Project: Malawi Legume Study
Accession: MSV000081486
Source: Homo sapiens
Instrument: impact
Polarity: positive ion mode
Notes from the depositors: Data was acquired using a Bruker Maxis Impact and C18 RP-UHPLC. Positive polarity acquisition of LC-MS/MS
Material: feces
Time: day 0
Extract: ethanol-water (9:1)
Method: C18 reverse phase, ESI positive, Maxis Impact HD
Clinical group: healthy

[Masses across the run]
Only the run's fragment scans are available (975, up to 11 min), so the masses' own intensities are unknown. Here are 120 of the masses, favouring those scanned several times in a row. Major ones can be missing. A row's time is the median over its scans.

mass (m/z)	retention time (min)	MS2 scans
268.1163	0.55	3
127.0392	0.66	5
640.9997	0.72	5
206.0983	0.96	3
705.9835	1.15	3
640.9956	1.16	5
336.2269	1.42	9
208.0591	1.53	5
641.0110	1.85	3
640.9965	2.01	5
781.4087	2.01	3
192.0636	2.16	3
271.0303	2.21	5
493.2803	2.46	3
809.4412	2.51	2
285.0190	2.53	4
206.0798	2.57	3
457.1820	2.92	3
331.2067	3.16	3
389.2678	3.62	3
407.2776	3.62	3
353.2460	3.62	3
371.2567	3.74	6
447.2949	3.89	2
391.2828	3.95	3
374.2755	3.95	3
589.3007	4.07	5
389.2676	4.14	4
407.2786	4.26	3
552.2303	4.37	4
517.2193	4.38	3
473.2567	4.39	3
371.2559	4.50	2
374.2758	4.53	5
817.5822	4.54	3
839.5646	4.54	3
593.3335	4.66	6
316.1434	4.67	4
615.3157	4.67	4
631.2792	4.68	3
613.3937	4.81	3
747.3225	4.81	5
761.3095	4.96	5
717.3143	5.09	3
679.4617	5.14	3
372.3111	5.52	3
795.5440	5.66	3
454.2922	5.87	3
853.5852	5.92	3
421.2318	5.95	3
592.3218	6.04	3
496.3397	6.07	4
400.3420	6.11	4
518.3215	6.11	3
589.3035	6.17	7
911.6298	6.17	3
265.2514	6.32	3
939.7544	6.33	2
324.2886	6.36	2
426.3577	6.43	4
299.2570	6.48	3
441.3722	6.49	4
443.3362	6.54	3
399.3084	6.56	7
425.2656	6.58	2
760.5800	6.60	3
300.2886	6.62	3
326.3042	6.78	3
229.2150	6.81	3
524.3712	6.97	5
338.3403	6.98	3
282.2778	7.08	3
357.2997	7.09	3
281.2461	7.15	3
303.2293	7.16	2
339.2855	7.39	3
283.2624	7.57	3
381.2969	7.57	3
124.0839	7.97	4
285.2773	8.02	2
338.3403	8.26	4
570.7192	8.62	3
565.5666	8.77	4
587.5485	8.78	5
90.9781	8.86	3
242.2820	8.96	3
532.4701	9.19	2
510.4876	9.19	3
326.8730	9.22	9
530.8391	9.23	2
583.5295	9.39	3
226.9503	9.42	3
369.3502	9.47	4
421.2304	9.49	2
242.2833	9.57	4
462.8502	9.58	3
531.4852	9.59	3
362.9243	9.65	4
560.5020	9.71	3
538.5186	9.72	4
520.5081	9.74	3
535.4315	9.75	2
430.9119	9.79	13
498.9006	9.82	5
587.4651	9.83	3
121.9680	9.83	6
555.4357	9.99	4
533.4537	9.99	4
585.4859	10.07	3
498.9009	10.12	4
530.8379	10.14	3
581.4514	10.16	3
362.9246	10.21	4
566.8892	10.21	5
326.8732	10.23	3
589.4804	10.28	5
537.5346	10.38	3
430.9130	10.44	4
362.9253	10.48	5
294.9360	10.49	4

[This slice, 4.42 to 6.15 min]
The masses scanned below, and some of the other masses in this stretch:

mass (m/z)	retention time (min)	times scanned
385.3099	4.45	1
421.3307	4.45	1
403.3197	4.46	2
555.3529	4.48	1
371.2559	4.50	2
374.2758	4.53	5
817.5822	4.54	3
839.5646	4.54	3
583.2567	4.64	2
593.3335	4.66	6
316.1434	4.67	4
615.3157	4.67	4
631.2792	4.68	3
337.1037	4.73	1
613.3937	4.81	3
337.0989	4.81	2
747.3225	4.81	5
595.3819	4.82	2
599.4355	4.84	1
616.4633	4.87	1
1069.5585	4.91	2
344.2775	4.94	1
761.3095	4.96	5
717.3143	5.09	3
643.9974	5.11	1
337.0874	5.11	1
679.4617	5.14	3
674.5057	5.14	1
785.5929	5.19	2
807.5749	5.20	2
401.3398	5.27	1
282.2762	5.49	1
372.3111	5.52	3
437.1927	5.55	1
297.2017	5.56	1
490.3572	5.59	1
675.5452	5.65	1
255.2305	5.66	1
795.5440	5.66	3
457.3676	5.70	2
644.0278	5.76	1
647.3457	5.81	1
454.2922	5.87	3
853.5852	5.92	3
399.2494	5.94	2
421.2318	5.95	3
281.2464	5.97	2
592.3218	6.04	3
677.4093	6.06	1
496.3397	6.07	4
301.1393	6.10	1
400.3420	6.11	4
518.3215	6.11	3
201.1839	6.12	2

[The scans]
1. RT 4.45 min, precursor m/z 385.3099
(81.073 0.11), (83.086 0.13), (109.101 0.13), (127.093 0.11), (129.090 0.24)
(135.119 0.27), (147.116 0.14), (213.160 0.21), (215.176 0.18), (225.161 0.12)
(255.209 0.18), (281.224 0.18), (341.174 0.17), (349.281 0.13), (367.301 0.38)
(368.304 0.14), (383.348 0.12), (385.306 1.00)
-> Ion formula probably C26H41O2+.

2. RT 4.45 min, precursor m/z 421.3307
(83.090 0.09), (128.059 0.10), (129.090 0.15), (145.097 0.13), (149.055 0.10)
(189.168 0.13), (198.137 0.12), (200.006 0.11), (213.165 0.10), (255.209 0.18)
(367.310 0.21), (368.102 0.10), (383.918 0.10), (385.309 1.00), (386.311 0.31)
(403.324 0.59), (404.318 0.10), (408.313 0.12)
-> The ion is C26H45O4+.

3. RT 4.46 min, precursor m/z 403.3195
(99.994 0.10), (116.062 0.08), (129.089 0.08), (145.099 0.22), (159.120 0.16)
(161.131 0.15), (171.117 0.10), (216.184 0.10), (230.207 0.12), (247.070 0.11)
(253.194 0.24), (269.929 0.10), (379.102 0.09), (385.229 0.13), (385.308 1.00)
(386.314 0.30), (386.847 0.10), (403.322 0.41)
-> Ion formula probably C26H43O3+.

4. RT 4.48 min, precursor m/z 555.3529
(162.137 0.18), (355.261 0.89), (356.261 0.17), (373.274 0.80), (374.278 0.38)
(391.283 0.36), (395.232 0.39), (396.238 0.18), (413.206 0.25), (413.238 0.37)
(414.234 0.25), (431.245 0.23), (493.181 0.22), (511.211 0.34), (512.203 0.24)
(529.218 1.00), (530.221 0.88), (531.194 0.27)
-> Ion formula probably C30H51O9+. A better scan would help confirm this. Some main peaks are unassigned, so the spectrum may be mixed.

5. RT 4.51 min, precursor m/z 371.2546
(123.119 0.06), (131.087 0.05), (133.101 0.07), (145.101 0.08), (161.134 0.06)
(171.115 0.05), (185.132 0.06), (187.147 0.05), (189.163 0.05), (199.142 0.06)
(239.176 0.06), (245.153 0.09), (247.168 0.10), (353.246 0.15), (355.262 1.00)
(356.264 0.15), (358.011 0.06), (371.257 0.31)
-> Ion formula probably C19H35N2O5+. A better scan would help confirm this.

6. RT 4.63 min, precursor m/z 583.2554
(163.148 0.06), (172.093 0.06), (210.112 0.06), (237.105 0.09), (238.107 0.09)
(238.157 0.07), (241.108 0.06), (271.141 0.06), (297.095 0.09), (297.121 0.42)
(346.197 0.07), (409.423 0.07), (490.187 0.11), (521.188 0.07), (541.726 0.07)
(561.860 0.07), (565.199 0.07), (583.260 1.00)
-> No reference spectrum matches. No formula scored well. Low-mass fragments fit 163.148 C12H19+.

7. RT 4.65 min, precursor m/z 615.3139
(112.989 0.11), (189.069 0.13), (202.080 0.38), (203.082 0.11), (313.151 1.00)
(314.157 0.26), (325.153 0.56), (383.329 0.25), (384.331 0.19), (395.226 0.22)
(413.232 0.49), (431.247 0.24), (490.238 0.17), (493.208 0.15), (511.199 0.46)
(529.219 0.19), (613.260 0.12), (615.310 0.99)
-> Ion formula probably C33H44N4NaO6+. A better scan would help confirm this. (p = 0.73).
Ranked candidates for C33H44N4O6 [M+Na]+: Urobilinogen, CCC1=C(C)C(Cc2[nH]c(Cc3[nH]c(CC4NC(=O)C(C)=C4CC)c(C)c3CCC(=O)O)c(CCC(=O)O)c2C)NC1=O 0.29; something else 0.71
Peaks: 189.069 = C15H9+; 615.310 = C33H44N4NaO6+ (precursor)

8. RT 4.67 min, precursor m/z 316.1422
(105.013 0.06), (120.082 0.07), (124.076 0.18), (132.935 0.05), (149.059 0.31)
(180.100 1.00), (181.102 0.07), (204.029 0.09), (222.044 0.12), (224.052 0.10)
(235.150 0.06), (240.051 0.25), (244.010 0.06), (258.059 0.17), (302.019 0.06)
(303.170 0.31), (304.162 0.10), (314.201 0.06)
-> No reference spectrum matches. No formula scored well. Low-mass fragments fit 124.076 C7H10NO+, 120.082 C8H10N+.

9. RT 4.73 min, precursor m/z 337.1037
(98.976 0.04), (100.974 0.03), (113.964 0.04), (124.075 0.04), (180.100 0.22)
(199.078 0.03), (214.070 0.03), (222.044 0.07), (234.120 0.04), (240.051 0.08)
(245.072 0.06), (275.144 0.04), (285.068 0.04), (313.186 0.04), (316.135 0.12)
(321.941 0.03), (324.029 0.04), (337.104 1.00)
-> The ion is C18H18NaO5+. Another ion of the same compound would help confirm this.

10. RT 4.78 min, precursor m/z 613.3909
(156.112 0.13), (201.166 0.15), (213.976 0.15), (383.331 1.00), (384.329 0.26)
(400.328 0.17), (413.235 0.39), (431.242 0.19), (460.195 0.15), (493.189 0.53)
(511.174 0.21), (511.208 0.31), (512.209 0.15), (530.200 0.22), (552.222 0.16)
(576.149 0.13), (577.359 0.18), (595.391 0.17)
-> Ion formula probably C33H57O10+. A better scan would help confirm this. Some main peaks are unassigned, so the spectrum may be mixed.

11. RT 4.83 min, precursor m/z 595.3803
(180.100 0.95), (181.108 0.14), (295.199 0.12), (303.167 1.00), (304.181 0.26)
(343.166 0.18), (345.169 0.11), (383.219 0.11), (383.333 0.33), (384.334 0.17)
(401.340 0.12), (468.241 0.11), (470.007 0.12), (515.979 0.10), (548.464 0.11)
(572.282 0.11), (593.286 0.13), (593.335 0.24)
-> The ion is C33H55O9+. A better scan would help confirm this. Some main peaks are unassigned, so the spectrum may be mixed.

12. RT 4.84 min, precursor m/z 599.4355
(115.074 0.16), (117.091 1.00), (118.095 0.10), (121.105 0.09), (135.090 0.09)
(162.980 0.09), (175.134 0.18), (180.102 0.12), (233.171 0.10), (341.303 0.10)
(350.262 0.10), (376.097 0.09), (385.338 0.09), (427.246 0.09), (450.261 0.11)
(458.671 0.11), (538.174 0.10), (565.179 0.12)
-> [M+H]+ of C30H62O11; a weak lead is CC(O)COC(C)COC(C)COC(C)COC(C)COCC(C)OCC(C)OCC(C)OCC(C)OCC(C)O or something close to it.

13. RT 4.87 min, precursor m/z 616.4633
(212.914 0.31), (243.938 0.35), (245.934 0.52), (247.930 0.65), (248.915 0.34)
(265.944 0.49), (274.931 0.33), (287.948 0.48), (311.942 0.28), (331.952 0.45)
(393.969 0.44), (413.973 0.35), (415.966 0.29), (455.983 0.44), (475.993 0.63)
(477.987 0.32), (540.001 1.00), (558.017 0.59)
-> Ion formula probably C30H66NO11+. A better scan would help confirm this. Some main peaks are unassigned, so the spectrum may be mixed.

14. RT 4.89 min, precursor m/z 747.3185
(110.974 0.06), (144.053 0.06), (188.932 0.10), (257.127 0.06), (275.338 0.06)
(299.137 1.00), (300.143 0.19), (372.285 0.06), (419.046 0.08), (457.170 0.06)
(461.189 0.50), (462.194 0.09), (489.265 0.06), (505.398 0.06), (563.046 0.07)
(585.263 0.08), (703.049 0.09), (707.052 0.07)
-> Ion formula probably C39H47N4O11+. A better scan would help confirm this. (p = 0.67).
Ranked candidates for C39H46N4O11 [M+H]+: C=CC1=C(C)C(=Cc2[nH]c(Cc3[nH]c(C=C4NC(=O)C(C)=C4C=C)c(C)c3CCC(=O)OCC3OC(O)C(O)C(O)C3O)c(CCC(=O)O)c2C)NC1=O 0.25; C=CC1=C(C)C(=Cc2[nH]c(Cc3[nH]c(C=C4NC(=O)C(C)=C4C=C)c(C)c3CCC(=O)O)c(CCC(=O)OC3OC(CO)C(O)C(O)C3O)c2C)NC1=O 0.05; something else 0.70
Peaks: 257.127 = C15H17N2O2+; 299.137 = C17H19N2O3+; 419.046 = C16H11N4O10+

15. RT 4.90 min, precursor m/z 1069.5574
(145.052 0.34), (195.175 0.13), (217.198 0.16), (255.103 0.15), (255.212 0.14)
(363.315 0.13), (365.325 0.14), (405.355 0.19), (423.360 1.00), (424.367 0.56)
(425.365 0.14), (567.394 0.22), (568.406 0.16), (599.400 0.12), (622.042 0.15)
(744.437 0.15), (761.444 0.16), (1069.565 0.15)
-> [M+H]+ of C54H84O21; probably Soyasaponin bg, CC1=C(O)C(=O)CC(OC2CC(C)(C)CC3C4=CCC5C6(C)CCC(OC7OC(C(=O)O)C(O)C(O)C7OC7OC(CO)C(O)C(O)C7OC7OC(C)C(O)C(O)C7O)C(C)(CO)C6CCC5(C)C4(C)CCC23C)O1 or a near isomer. (p = 0.85).
Peaks: 195.175 = C13H23O+; 255.212 = C19H27+; 405.355 = C23H49O5+; 423.360 = C30H47O+; 599.400 = C29H59O12+; 761.444 = C42H65O12+; 1069.565 = C54H85O21+ (precursor)

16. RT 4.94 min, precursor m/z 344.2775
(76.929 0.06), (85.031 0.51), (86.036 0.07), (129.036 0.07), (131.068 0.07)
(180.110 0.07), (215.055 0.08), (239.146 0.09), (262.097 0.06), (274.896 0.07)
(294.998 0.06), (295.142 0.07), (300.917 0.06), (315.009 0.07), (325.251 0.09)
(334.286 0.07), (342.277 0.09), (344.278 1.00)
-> The ion is C19H38NO4+. A better scan would help confirm this.

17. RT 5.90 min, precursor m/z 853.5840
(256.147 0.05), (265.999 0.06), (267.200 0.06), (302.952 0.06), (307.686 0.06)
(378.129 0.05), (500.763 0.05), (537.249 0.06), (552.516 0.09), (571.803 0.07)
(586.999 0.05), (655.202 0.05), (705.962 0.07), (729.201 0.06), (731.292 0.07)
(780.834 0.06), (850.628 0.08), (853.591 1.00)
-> Ion formula probably C42H86NaO15+. Another ion of the same compound would help confirm this.

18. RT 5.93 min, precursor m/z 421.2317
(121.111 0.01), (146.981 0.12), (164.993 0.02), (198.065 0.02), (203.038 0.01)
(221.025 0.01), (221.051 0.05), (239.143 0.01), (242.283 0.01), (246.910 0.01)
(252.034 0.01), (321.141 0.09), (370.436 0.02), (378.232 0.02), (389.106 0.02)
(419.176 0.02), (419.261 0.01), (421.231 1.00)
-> Tentatively Tri(butoxyethyl)phosphate, CCCCOCCOP(=O)(OCCOCCCC)OCCOCCCC (C18H39O7P, [M+Na]+).

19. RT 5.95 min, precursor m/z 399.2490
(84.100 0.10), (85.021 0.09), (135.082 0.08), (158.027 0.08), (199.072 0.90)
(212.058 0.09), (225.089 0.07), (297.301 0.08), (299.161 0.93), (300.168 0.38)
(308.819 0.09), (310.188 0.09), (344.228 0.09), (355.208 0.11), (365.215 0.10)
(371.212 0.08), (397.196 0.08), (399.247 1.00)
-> Elutes with scan 18, and together they fit one molecule, C18H39O7P, as [M+Na]+ there and [M+H]+ here. [M+H]+ of C18H39O7P; a weak lead is Tri(butoxyethyl)phosphate, CCCCOCCOP(=O)(OCCOCCCC)OCCOCCCC or something close to it. (p = 0.56). Class: Organic phosphoric acids and derivatives.
Peaks: 199.072 = C6H16O5P+; 225.089 = C8H18O5P+; 299.161 = C12H28O6P+; 399.247 = C18H40O7P+ (precursor)

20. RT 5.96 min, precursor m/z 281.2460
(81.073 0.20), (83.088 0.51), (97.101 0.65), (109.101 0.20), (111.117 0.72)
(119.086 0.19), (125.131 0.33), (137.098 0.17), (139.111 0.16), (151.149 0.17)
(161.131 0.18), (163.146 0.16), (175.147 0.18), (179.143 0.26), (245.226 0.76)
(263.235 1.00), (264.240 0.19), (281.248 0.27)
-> Ion C18H33O2+, likely [M+H]+ of C18H32O2; structure open. (p = 0.83).
Peaks: 97.101 = C7H13+; 109.101 = C8H13+; 111.117 = C8H15+; 119.086 = C9H11+; 139.111 = C9H15O+; 151.149 = C11H19+; 179.143 = C12H19O+; 245.226 = C18H29+ (loss of 2 H2O); 263.235 = C18H31O+ (loss of H2O); 281.248 = C18H33O2+ (precursor)

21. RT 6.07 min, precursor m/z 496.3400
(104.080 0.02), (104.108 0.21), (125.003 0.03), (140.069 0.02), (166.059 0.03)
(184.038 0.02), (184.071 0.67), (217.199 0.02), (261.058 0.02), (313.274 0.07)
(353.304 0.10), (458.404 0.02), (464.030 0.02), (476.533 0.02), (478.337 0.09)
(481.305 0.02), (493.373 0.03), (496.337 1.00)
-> Fragments are those of a lysophosphatidylcholine. Mass fits LPC 16:0, C24H50NO7P, as [M+H]+.
Peaks: 104.108 = C5H14NO+; 313.274 = C19H37O3+; 353.304 = C22H41O3+; 496.337 = C24H51NO7P+ (precursor)

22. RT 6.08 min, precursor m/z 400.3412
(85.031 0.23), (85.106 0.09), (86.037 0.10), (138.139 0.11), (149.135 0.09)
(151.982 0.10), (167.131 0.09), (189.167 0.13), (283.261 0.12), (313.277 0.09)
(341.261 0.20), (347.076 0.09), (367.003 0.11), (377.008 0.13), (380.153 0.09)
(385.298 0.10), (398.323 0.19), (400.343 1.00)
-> Ion formula probably C23H46NO4+.

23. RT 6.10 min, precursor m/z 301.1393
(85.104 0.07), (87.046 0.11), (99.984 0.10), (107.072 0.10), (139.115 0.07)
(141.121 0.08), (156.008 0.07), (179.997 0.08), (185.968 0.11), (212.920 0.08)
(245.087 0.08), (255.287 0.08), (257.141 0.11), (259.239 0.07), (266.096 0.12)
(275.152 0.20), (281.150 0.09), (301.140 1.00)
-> Ion formula probably C16H22NaO4+. A better scan would help confirm this.

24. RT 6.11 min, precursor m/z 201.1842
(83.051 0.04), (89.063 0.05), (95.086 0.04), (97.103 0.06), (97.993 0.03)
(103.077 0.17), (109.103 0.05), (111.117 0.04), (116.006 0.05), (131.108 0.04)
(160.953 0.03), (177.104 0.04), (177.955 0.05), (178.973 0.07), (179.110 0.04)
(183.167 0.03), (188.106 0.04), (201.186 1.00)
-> Ion formula probably C12H25O2+. A better scan would help confirm this.

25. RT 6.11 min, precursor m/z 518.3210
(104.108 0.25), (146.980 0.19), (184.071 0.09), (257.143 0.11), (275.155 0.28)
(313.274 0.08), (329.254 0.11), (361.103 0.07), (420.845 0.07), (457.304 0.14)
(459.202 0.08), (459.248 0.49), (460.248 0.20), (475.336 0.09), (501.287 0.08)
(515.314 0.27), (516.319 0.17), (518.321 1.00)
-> Elutes with scan 21, and the two masses fit one molecule, C24H50NO7P, as [M+H]+ there and [M+Na]+ here. Likely the lipid LPC 16:0 (C24H50NO7P, [M+Na]+). (p = 0.76).
Peaks: 104.108 = C5H14NO+; 313.274 = C19H37O3+; 457.304 = C23H47NaO5P+ (loss of CH3NO2); 459.248 = C21H41NaO7P+ (loss of C3H9N); 518.321 = C24H50NNaO7P+ (precursor)

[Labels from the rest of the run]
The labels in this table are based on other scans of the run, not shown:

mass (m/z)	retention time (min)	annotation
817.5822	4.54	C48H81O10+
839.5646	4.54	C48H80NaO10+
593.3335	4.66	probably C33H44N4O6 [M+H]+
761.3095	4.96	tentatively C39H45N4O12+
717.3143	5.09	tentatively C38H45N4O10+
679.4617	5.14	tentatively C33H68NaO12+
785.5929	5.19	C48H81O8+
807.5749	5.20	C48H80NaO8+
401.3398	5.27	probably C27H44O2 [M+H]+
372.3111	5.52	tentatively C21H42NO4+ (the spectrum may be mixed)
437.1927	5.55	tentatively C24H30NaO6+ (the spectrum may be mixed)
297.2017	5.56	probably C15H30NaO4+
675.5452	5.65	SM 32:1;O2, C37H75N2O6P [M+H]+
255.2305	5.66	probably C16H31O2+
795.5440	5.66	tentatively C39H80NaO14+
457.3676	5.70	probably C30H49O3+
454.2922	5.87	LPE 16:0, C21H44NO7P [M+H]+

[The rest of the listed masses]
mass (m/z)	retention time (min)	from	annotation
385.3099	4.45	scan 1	tentatively C26H41O2+
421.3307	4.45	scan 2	probably C26H45O4+
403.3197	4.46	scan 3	tentatively C26H43O3+
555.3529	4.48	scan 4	tentatively C30H51O9+ (the spectrum may be mixed)
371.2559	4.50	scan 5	tentatively C19H35N2O5+
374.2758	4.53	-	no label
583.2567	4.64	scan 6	no label
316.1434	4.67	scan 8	no label
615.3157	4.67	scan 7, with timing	probably [M+Na]+ of the molecule that gives 593.3335 (C33H44N4O6)
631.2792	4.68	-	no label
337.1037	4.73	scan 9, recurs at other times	probably C18H18NaO5+ (perhaps background, or a peak's tail)
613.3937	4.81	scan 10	tentatively C33H57O10+ (the spectrum may be mixed)
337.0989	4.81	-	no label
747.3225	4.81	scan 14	tentatively C39H47N4O11+
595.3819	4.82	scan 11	probably C33H55O9+ (the spectrum may be mixed)
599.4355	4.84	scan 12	tentatively CC(O)COC(C)COC(C)COC(C)COC(C)COCC(C)OCC(C)OCC(C)OCC(C)OCC(C)O or an isomer, C30H62O11 [M+H]+, usually a lab contaminant
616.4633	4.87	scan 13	tentatively C30H66NO11+ (the spectrum may be mixed)
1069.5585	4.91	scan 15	likely Soyasaponin bg or an isomer, C54H84O21 [M+H]+
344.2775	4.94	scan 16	probably C19H38NO4+
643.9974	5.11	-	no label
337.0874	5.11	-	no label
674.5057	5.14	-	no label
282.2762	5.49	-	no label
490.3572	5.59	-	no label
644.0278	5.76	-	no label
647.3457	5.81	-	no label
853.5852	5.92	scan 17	tentatively C42H86NaO15+
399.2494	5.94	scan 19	tentatively Tri(butoxyethyl)phosphate or an isomer, C18H39O7P [M+H]+, usually a lab contaminant
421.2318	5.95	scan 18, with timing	probably [M+Na]+ of the molecule that gives 399.2494 (tentatively Tri(butoxyethyl)phosphate or an isomer), usually a lab contaminant
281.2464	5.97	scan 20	probably C18H32O2 [M+H]+
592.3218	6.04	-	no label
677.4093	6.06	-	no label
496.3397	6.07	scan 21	LPC 16:0, C24H50NO7P [M+H]+
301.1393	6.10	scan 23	tentatively C16H22NaO4+
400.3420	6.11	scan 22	tentatively C23H46NO4+
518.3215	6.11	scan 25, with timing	probably [M+Na]+ of the molecule that gives 496.3397 (LPC 16:0)
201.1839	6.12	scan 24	tentatively C12H25O2+

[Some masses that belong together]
- At 4.66 min, 2 masses probably come from one molecule, C33H44N4O6: 593.3335 [M+H]+ and 615.3157 [M+Na]+.
- At 5.94 min, 2 masses probably come from one molecule, tentatively Tri(butoxyethyl)phosphate or an isomer (C18H39O7P), usually a lab contaminant: 399.2494 [M+H]+ and 421.2318 [M+Na]+.
- At 6.07 min, 2 masses probably come from one molecule, LPC 16:0 (C24H50NO7P): 496.3397 [M+H]+ and 518.3215 [M+Na]+.